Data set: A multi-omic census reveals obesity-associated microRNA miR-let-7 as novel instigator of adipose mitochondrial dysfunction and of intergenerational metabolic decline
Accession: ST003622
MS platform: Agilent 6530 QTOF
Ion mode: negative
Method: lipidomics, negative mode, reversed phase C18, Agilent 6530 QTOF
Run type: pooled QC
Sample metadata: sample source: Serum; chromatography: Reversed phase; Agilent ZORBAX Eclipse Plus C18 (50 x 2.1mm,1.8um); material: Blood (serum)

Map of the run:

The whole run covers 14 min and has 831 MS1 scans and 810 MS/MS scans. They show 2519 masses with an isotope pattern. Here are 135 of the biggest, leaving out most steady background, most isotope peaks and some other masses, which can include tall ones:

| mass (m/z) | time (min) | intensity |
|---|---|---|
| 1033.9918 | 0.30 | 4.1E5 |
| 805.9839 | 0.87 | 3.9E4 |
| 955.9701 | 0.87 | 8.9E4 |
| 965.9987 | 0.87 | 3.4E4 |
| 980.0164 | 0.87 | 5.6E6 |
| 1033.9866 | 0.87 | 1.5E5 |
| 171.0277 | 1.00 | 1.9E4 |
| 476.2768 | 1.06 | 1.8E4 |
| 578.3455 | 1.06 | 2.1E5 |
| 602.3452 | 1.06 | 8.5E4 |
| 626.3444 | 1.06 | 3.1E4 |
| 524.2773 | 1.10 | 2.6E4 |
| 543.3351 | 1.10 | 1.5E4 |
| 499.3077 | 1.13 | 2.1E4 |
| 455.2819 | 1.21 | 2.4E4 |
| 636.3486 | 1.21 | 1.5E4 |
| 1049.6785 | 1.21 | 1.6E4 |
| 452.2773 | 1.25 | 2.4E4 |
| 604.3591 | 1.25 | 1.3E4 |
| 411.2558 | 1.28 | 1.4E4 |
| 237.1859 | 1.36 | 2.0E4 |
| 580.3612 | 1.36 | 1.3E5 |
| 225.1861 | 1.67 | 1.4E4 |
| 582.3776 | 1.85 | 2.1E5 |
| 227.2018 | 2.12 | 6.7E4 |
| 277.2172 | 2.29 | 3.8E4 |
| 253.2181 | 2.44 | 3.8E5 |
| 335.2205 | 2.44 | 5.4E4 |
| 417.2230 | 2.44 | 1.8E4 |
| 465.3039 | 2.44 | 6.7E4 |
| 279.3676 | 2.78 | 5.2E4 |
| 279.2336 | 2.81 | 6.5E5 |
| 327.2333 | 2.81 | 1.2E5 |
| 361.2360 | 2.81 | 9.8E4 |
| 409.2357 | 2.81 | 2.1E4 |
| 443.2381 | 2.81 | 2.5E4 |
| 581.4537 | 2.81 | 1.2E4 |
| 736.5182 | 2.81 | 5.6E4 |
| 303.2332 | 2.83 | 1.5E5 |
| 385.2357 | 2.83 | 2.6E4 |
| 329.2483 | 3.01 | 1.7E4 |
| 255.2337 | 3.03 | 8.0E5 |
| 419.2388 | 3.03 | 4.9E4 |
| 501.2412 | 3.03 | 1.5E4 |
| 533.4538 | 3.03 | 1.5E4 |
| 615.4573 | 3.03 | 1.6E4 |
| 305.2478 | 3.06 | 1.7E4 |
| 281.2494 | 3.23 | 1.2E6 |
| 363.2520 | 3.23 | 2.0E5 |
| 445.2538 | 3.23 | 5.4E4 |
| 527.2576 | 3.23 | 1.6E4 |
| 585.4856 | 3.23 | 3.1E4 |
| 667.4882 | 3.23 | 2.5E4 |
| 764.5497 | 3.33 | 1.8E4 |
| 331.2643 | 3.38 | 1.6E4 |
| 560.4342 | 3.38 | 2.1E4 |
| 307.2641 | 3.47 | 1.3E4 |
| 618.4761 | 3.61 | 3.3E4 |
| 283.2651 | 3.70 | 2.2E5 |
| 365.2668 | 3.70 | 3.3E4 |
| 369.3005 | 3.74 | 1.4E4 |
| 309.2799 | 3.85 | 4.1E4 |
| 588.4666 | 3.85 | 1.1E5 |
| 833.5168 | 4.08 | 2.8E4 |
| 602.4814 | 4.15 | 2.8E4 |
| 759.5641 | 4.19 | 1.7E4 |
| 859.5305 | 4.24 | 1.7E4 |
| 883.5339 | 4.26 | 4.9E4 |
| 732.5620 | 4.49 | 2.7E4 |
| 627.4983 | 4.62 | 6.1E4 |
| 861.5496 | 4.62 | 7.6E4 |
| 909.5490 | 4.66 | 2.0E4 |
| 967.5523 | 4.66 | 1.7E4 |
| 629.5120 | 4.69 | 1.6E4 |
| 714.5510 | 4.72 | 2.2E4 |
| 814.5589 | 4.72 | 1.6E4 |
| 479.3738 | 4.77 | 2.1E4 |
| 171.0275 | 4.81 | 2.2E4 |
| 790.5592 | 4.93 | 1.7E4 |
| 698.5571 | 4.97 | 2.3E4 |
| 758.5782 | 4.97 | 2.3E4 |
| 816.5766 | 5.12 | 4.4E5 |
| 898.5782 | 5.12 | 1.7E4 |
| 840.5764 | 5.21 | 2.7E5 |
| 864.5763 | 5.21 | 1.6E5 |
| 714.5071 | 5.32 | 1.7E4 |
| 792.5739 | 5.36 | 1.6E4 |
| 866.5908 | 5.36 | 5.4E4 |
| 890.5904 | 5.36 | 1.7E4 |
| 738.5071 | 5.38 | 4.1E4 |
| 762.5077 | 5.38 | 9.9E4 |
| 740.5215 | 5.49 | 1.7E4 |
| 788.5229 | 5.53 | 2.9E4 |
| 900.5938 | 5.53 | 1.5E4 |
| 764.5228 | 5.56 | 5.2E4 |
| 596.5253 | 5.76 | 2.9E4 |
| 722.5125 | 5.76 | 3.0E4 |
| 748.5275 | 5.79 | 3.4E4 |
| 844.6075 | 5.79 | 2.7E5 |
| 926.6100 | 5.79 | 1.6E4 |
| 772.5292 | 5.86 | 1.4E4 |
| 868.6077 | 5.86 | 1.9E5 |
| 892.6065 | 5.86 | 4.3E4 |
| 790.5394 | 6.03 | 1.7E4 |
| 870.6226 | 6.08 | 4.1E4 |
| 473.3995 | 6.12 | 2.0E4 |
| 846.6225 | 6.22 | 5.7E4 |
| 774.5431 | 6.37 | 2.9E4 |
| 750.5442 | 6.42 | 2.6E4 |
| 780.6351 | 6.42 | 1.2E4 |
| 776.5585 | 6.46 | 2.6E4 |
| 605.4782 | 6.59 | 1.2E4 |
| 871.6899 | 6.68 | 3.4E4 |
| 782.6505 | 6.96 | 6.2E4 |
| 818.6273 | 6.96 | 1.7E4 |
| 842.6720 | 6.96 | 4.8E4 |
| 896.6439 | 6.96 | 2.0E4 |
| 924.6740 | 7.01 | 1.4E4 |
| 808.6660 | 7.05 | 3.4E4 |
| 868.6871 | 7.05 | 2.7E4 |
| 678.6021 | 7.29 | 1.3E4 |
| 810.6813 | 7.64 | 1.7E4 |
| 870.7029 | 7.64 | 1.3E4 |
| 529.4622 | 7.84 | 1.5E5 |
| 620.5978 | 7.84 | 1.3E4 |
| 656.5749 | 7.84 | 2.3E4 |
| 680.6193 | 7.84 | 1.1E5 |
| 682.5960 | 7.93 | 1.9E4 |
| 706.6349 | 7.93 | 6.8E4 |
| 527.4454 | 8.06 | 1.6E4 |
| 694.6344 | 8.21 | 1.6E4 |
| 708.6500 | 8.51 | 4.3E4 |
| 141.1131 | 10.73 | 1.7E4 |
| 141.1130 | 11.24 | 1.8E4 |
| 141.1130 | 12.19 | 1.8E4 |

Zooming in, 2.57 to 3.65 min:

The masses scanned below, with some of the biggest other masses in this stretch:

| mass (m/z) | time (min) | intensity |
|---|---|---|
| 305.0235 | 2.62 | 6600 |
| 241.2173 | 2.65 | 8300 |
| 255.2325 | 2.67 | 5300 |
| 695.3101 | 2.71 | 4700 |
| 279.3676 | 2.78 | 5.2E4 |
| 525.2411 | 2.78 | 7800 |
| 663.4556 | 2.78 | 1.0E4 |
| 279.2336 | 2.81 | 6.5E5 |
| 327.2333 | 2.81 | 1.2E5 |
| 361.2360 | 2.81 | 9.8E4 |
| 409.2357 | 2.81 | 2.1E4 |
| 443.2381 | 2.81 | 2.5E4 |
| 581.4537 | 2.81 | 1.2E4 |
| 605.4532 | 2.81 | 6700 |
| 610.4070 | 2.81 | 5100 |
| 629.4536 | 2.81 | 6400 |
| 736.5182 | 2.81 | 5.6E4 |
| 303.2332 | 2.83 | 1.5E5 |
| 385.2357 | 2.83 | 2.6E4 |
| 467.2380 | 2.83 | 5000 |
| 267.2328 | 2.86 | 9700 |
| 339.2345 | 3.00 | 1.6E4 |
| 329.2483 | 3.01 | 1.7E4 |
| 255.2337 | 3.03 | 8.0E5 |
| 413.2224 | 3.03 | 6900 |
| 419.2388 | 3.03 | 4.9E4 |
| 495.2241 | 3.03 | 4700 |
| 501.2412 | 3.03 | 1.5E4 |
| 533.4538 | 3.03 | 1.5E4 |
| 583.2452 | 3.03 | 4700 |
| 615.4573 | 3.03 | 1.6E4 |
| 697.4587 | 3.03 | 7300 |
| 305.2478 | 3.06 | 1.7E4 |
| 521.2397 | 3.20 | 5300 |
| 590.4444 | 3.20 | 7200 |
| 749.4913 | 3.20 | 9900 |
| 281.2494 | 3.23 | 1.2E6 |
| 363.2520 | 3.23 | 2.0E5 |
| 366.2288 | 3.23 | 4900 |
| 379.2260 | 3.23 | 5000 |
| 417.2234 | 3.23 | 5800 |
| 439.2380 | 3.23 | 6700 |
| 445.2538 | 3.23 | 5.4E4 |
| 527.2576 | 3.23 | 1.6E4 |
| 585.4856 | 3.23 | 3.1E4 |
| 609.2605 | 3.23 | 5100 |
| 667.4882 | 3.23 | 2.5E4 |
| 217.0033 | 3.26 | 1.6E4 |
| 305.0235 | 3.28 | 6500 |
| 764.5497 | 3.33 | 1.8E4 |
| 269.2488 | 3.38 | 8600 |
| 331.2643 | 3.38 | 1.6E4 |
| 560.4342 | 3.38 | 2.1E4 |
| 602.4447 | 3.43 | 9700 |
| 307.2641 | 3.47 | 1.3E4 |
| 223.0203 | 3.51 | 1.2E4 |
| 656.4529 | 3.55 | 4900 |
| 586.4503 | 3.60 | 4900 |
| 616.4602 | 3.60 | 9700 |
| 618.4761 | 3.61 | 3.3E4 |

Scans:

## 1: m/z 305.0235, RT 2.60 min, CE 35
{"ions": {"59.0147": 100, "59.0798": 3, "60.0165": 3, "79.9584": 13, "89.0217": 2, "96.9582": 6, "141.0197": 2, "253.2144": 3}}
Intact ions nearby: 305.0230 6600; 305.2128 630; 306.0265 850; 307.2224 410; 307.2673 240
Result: Reads as salt cluster ion (C8H12O8Na3-).

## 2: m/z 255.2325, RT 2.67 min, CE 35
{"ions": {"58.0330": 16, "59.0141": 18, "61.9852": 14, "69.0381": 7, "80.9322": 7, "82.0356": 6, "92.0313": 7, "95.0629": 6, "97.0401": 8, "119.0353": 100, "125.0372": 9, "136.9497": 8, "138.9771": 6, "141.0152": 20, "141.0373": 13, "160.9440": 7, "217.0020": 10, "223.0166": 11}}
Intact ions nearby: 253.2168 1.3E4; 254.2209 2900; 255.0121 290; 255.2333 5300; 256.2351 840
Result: Tentative composition C16H31O2-. Some main peaks are unassigned, so the spectrum may be mixed.

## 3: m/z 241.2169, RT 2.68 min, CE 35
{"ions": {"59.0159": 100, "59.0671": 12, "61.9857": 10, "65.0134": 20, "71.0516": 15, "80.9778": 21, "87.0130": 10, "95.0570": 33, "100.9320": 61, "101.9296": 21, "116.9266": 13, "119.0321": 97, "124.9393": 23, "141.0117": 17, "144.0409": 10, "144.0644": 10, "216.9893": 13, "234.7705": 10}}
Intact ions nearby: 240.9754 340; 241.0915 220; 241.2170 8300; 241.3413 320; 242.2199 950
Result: Tentative composition C15H29O2-. This scan alone may not settle the call. Some main peaks are unassigned, so the spectrum may be mixed.

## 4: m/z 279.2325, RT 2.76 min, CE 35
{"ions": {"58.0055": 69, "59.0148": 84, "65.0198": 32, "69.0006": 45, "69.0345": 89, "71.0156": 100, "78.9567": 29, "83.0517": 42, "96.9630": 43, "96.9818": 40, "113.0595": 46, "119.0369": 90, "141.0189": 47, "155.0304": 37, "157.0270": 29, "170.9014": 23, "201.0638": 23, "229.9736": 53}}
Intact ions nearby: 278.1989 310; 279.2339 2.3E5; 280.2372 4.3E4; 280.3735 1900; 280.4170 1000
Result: Tentative composition C18H31O2-. Some main peaks are unassigned, so the spectrum may be mixed.

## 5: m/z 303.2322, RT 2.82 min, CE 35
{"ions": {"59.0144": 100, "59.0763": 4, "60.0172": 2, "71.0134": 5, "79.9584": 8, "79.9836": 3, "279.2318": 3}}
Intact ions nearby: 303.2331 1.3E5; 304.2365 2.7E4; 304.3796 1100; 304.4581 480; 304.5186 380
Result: Tentative formulas, best first: C20H31O2-, score 0.76. Top candidate: [M-H]- of C20H32O2. Under C20H31O2-: fragments: 71.0134 C3H3O2-, 59.0144 C2H3O2-.

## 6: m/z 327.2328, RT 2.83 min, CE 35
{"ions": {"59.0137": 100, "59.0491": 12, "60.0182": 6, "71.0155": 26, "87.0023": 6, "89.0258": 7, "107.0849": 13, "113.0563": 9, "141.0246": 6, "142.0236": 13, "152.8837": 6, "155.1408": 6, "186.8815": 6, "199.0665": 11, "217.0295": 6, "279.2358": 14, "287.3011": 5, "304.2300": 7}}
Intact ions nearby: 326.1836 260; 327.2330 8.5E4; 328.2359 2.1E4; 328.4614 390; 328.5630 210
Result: Tentative composition C22H31O2-.
Peaks: 59.0137: C2H3O2-

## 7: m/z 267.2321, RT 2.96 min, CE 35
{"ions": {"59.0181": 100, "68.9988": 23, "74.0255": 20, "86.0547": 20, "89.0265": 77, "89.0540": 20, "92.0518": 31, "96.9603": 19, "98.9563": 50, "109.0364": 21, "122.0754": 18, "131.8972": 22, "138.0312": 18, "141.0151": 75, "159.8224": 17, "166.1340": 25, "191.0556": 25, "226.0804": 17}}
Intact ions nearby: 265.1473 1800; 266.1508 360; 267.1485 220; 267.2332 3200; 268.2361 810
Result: Unassigned.

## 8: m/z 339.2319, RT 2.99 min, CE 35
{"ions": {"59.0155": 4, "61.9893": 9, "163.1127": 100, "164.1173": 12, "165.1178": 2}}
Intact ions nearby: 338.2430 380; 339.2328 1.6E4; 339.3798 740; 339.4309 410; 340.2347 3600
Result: Likely 2,2`-Methylenebis(6-tert-butyl-p-cresol), Cc1cc(Cc2cc(C)cc(C(C)(C)C)c2O)c(O)c(C(C)(C)C)c1 (C23H32O2, [M-H]-).
Possible structures for C23H32O2 [M-H]- (probability): 2,2`-Methylenebis(6-tert-butyl-p-cresol), Cc1cc(Cc2cc(C)cc(C(C)(C)C)c2O)c(O)c(C(C)(C)C)c1: 0.71; Cc1cc(C(C)(C)C)cc(Cc2cc(C(C)(C)C)cc(C)c2O)c1O: 0.03; CCC(C)c1cc(C)cc(Cc2cc(C)cc(C(C)CC)c2O)c1O: 0.03; none of these: 0.23
Peaks: 163.1127: C11H15O- (*c1cc(C)cc(C(C)(C)C)c1O)

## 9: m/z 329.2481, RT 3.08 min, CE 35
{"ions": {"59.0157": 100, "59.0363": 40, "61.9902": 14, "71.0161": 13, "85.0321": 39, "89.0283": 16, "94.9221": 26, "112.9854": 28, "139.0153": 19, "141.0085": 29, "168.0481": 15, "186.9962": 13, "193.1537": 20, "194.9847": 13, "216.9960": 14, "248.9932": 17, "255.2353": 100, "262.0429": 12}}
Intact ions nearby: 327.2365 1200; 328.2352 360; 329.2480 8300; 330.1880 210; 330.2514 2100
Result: Tentative composition C22H33O2-. Some main peaks are unassigned, so the spectrum may be mixed.

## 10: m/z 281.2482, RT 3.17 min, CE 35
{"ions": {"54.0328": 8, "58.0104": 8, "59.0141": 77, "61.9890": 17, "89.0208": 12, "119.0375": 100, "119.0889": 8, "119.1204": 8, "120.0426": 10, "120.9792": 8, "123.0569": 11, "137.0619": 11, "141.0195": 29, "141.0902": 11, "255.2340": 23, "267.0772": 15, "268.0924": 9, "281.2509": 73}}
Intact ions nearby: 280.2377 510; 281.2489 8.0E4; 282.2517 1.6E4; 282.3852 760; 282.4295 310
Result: Small ions: 59.0141 C2H3O2-.

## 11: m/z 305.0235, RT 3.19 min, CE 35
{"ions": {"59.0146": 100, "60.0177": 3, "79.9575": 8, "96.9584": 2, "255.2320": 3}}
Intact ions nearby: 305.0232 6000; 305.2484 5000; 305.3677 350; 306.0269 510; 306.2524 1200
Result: Reads as salt cluster ion (C8H12O8Na3-).

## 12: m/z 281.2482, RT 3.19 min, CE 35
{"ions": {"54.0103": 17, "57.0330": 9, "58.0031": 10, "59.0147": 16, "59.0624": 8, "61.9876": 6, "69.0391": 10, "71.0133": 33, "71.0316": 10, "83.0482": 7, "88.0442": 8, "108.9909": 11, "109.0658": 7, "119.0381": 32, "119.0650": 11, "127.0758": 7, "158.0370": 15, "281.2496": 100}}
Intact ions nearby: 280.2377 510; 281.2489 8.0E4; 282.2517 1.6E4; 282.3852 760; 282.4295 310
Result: Tentative composition C18H33O2-.

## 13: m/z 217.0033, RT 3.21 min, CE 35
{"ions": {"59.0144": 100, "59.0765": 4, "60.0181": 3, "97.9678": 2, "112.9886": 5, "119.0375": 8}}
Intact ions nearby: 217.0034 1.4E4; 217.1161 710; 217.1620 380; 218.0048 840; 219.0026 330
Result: Small ions: 59.0144 C2H3O2-. Tentative formulas, best first: C4H11O6P2-, score 0.34.

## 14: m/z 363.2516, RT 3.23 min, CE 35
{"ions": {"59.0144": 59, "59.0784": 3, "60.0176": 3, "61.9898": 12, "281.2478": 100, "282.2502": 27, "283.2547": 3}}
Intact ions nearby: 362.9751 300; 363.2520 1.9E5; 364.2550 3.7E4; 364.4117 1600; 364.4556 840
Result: Small ions: 59.0144 C2H3O2-.

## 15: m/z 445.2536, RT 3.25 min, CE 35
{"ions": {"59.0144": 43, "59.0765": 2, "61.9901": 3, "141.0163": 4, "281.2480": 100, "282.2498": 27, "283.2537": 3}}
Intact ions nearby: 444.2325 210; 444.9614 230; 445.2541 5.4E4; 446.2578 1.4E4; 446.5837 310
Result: Small ions: 59.0144 C2H3O2-. Tentative formulas, best first: C25H37N2O3S-, score 0.13.

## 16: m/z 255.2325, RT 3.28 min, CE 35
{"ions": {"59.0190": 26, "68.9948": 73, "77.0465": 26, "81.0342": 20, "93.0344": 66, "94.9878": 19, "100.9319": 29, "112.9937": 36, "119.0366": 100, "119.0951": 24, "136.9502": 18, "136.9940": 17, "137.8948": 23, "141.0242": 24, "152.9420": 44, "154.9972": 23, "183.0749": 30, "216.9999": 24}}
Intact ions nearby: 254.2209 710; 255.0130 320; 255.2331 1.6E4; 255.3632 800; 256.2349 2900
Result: Not annotated.

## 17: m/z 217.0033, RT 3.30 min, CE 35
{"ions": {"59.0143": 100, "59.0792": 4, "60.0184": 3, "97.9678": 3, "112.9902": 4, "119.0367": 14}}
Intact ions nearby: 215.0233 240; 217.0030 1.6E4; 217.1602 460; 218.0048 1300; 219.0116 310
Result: Small ions: 59.0143 C2H3O2-. Tentative formulas, best first: C5H5N4O4S-, score 0.34.

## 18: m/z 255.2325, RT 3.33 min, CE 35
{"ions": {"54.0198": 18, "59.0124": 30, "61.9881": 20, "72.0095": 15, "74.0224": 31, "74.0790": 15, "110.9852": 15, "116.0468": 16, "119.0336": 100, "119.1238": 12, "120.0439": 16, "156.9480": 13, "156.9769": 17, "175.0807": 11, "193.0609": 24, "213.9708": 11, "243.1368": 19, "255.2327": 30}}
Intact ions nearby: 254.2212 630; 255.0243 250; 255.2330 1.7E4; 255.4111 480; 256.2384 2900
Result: Tentative composition C16H31O2-. Some main peaks are unassigned, so the spectrum may be mixed.

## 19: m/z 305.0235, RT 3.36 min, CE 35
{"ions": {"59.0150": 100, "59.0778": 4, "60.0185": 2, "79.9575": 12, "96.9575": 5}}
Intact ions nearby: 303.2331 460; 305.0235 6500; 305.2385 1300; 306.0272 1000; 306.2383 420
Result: Reads as salt cluster ion (C8H12O8Na3-).

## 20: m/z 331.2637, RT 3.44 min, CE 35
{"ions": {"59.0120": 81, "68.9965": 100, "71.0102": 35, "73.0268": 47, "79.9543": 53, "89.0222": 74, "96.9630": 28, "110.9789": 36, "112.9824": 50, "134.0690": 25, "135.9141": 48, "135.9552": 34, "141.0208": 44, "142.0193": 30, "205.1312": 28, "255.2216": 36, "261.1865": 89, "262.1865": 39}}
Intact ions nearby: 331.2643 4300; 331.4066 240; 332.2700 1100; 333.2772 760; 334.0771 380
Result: Tentative composition C22H35O2-. Some main peaks are unassigned, so the spectrum may be mixed.

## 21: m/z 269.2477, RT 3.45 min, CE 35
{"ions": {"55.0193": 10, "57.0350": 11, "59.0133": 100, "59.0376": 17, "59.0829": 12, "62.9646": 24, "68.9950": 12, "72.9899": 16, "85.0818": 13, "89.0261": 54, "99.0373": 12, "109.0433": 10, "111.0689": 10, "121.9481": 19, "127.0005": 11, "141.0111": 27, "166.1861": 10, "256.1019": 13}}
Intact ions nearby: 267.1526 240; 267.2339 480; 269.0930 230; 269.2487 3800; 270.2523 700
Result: Small ions: 59.0133 C2H3O2-, 57.0350 C3H5O-, 55.0193 C3H3O-.

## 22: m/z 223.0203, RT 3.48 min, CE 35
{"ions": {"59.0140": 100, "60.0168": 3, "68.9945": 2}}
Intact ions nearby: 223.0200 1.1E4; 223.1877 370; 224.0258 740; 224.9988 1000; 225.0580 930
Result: Tentative formulas, best first: C7H12O4PS-, score 0.28.

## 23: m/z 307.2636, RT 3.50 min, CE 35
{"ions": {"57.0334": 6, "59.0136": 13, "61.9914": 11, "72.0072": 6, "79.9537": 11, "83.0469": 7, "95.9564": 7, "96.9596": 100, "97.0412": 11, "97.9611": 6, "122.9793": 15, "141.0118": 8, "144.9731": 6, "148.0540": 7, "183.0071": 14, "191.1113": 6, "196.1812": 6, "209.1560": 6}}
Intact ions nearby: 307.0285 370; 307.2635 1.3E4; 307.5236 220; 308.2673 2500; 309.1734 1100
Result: Tentative composition C20H35O2-. Some main peaks are unassigned, so the spectrum may be mixed.

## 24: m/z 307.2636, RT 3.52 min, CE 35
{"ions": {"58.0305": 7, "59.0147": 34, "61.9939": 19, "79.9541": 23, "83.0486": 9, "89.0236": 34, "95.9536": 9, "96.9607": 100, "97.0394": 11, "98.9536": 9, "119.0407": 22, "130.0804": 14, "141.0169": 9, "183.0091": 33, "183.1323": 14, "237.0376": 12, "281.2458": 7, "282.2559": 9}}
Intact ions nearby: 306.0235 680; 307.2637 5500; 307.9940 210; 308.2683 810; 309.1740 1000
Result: Tentative composition C20H35O2-. Some main peaks are unassigned, so the spectrum may be mixed.

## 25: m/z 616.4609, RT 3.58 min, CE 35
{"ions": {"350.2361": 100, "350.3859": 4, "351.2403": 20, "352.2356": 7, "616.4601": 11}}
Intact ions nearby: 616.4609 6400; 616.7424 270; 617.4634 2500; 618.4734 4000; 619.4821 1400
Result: Tentative composition C34H66NO6S-. Class: Fatty Acyls.
Possible structures for C34H67NO6S [M-H]- (probability): CC(C)CCCCCCCC=CCCC(O)CC(=O)NC(CS(=O)(=O)O)C(O)CCCCCCCCCCCC(C)C: 0.13; none of these: 0.87
Peaks: 616.4601: C34H66NO6S- precursor; 350.2361: C17H36NO4S-

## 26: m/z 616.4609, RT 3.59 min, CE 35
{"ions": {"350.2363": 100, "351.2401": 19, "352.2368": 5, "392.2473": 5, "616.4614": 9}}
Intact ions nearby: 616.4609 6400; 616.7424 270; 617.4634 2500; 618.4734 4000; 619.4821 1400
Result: Tentative composition C34H66NO6S-. Class: Fatty Acyls.
Possible structures for C34H67NO6S [M-H]- (probability): CC(C)CCCCCCCC=CCCC(O)CC(=O)NC(CS(=O)(=O)O)C(O)CCCCCCCCCCCC(C)C: 0.13; none of these: 0.87
Peaks: 616.4614: C34H66NO6S- precursor; 392.2473: C19H38NO5S-; 350.2363: C17H36NO4S-

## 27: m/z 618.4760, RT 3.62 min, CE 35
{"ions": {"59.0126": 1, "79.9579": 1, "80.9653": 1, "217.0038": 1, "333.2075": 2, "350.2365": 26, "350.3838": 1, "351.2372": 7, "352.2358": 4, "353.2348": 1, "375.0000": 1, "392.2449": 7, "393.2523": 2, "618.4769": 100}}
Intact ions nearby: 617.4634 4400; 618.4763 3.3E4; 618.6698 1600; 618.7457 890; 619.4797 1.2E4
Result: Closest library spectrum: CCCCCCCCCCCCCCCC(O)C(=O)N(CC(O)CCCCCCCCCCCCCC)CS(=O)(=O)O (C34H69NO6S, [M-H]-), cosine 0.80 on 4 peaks; too weak to name it.

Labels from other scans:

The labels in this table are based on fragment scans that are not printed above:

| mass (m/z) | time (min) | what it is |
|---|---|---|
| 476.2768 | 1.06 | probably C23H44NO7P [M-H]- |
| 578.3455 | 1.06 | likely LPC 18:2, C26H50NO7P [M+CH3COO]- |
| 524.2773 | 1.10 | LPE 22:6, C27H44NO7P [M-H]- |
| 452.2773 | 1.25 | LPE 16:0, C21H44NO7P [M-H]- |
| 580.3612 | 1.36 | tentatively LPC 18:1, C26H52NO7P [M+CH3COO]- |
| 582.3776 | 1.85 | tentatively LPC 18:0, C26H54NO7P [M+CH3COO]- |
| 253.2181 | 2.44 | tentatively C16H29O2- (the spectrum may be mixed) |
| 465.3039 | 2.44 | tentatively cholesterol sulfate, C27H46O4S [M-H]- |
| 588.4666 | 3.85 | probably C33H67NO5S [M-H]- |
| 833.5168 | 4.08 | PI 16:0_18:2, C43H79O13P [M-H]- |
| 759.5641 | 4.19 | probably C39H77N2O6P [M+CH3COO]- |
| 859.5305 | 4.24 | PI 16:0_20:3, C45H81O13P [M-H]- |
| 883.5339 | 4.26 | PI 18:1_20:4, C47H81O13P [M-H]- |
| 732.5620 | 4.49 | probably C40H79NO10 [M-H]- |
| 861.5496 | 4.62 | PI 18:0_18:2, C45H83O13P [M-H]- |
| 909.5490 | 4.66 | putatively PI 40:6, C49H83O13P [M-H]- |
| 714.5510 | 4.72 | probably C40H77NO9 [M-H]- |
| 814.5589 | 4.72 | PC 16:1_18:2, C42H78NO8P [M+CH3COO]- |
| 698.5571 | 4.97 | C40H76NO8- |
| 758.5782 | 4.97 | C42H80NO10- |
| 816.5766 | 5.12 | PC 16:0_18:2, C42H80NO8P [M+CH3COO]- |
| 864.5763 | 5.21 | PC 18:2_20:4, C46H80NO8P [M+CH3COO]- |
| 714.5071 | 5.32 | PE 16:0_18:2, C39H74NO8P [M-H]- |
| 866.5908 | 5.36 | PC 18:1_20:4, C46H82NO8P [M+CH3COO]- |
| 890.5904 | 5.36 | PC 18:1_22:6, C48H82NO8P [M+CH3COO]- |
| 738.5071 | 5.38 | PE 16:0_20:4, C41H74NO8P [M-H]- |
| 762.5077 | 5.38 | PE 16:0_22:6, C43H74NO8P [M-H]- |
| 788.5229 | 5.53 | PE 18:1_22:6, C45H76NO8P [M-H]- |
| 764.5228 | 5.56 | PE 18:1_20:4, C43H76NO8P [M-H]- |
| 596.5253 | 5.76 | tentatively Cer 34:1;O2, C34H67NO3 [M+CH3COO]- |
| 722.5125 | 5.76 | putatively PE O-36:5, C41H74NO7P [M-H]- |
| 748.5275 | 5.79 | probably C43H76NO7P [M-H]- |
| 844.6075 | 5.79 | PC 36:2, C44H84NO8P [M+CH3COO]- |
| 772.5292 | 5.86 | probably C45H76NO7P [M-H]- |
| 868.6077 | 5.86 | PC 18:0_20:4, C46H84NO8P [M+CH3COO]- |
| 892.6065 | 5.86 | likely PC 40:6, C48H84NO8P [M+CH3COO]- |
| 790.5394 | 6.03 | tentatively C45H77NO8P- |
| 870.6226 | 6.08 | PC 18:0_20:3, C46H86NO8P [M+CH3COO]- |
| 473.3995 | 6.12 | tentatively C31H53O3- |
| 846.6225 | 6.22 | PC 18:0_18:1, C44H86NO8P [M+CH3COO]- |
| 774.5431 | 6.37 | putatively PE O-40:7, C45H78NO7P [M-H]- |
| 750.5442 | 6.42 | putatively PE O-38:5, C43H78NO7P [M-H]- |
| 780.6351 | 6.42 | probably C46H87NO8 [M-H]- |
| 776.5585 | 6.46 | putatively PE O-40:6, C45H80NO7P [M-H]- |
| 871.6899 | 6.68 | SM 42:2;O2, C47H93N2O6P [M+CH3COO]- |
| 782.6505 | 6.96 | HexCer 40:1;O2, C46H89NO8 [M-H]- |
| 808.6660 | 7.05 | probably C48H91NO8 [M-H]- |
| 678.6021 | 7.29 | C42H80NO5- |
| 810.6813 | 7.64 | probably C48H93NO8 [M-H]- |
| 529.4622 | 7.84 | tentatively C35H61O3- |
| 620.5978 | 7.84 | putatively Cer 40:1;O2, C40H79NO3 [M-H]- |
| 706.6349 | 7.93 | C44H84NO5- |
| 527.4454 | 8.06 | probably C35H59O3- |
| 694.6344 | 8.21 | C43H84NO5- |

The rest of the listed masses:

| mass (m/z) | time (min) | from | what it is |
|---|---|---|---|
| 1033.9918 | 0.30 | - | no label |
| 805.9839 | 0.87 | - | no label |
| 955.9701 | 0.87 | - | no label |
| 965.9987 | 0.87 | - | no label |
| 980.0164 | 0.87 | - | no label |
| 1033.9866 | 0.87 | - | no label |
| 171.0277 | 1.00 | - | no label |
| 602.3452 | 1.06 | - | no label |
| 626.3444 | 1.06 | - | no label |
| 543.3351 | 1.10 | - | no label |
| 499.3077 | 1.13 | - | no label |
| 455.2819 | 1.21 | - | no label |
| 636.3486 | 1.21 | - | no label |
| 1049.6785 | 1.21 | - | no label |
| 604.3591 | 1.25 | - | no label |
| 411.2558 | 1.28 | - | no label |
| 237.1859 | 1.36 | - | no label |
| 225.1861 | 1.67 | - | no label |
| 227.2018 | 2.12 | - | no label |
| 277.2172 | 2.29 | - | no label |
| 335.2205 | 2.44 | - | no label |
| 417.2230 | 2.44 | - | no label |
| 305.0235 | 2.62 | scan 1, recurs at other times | probably a salt cluster ion (perhaps background, or a peak's tail) |
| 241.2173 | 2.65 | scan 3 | tentatively C15H29O2- (the spectrum may be mixed) |
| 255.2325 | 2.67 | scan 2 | tentatively C16H31O2- (the spectrum may be mixed) |
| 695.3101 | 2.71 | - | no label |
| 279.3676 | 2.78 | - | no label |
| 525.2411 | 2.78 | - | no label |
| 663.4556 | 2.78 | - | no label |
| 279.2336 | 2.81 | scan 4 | tentatively C18H31O2- (the spectrum may be mixed) |
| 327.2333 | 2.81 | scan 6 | tentatively C22H31O2- |
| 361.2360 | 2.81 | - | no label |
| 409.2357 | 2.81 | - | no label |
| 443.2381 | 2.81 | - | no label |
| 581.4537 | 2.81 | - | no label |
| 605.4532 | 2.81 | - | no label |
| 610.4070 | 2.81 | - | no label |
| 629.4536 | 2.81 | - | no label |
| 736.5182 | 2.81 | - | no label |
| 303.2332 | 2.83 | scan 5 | no label |
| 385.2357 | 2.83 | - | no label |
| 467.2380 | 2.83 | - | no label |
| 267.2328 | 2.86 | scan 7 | no label |
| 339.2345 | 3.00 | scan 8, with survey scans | probably an isotope peak of 337.2360, and not the ion that its scan alone suggests |
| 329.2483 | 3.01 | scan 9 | tentatively C22H33O2- (the spectrum may be mixed) |
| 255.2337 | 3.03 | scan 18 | tentatively C16H31O2- (the spectrum may be mixed) |
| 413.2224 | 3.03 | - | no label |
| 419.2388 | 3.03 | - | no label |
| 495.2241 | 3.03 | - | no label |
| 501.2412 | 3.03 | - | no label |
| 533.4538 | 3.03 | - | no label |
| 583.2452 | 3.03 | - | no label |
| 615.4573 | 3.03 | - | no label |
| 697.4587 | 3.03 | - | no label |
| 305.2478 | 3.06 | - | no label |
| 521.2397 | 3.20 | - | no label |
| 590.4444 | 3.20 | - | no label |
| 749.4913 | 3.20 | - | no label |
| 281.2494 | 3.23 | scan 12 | tentatively C18H33O2- |
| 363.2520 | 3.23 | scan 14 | no label |
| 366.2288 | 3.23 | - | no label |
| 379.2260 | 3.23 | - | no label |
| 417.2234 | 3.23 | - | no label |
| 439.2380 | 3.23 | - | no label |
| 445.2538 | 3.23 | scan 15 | no label |
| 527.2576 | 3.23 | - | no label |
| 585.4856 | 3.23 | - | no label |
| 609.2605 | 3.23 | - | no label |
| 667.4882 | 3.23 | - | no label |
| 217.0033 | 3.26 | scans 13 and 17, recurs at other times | no label (perhaps background, or a peak's tail) |
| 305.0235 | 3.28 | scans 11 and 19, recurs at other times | probably a salt cluster ion (perhaps background, or a peak's tail) |
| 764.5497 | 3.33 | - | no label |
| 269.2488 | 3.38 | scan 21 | no label |
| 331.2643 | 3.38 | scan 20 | tentatively C22H35O2- (the spectrum may be mixed) |
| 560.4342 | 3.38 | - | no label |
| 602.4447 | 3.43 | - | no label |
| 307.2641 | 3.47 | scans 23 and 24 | tentatively C20H35O2- (the spectrum may be mixed) |
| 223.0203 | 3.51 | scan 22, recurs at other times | no label (perhaps background, or a peak's tail) |
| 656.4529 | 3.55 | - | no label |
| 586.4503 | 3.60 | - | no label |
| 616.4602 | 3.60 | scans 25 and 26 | tentatively C34H66NO6S- |
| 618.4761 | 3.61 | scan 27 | no label |
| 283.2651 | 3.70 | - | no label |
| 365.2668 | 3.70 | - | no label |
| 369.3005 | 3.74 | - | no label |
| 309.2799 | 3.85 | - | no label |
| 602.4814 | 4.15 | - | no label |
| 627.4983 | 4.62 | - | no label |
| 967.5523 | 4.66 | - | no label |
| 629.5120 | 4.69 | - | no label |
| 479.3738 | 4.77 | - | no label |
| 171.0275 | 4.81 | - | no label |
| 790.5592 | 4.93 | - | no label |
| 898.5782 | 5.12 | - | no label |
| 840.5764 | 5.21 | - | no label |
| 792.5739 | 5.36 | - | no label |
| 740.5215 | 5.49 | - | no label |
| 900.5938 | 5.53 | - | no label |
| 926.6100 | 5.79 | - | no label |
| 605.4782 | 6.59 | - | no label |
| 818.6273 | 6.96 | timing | probably [M+Cl]- of the molecule that gives 782.6505 (HexCer 40:1;O2) |
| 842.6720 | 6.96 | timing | probably [M+CH3COO]- of the molecule that gives 782.6505 (HexCer 40:1;O2) |
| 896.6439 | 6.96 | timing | probably [M+CF3COO]- of the molecule that gives 782.6505 (HexCer 40:1;O2) |
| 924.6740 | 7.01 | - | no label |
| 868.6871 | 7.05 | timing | probably [M+CH3COO]- of the molecule that gives 808.6660 (C48H91NO8) |
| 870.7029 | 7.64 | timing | probably [M+CH3COO]- of the molecule that gives 810.6813 (C48H93NO8) |
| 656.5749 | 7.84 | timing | probably [M+Cl]- of the molecule that gives 620.5978 (putatively Cer 40:1;O2) |
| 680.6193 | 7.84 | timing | probably [M+CH3COO]- of the molecule that gives 620.5978 (putatively Cer 40:1;O2) |
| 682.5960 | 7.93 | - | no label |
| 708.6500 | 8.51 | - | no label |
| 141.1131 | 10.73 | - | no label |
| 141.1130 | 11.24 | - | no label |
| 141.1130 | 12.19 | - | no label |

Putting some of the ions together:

- At 6.96 min, 4 masses probably come from one molecule, HexCer 40:1;O2 (C46H89NO8): 782.6505 [M-H]-, 842.6720 [M+CH3COO]-, 818.6273 [M+Cl]- and 896.6439 [M+CF3COO]-.
- At 7.05 min, 2 masses probably come from one molecule, C48H91NO8: 808.6660 [M-H]- and 868.6871 [M+CH3COO]-.
- At 7.64 min, 2 masses probably come from one molecule, C48H93NO8: 810.6813 [M-H]- and 870.7029 [M+CH3COO]-.
- At 7.84 min, 3 masses probably come from one molecule, putatively Cer 40:1;O2 (C40H79NO3): 620.5978 [M-H]-, 680.6193 [M+CH3COO]- and 656.5749 [M+Cl]-.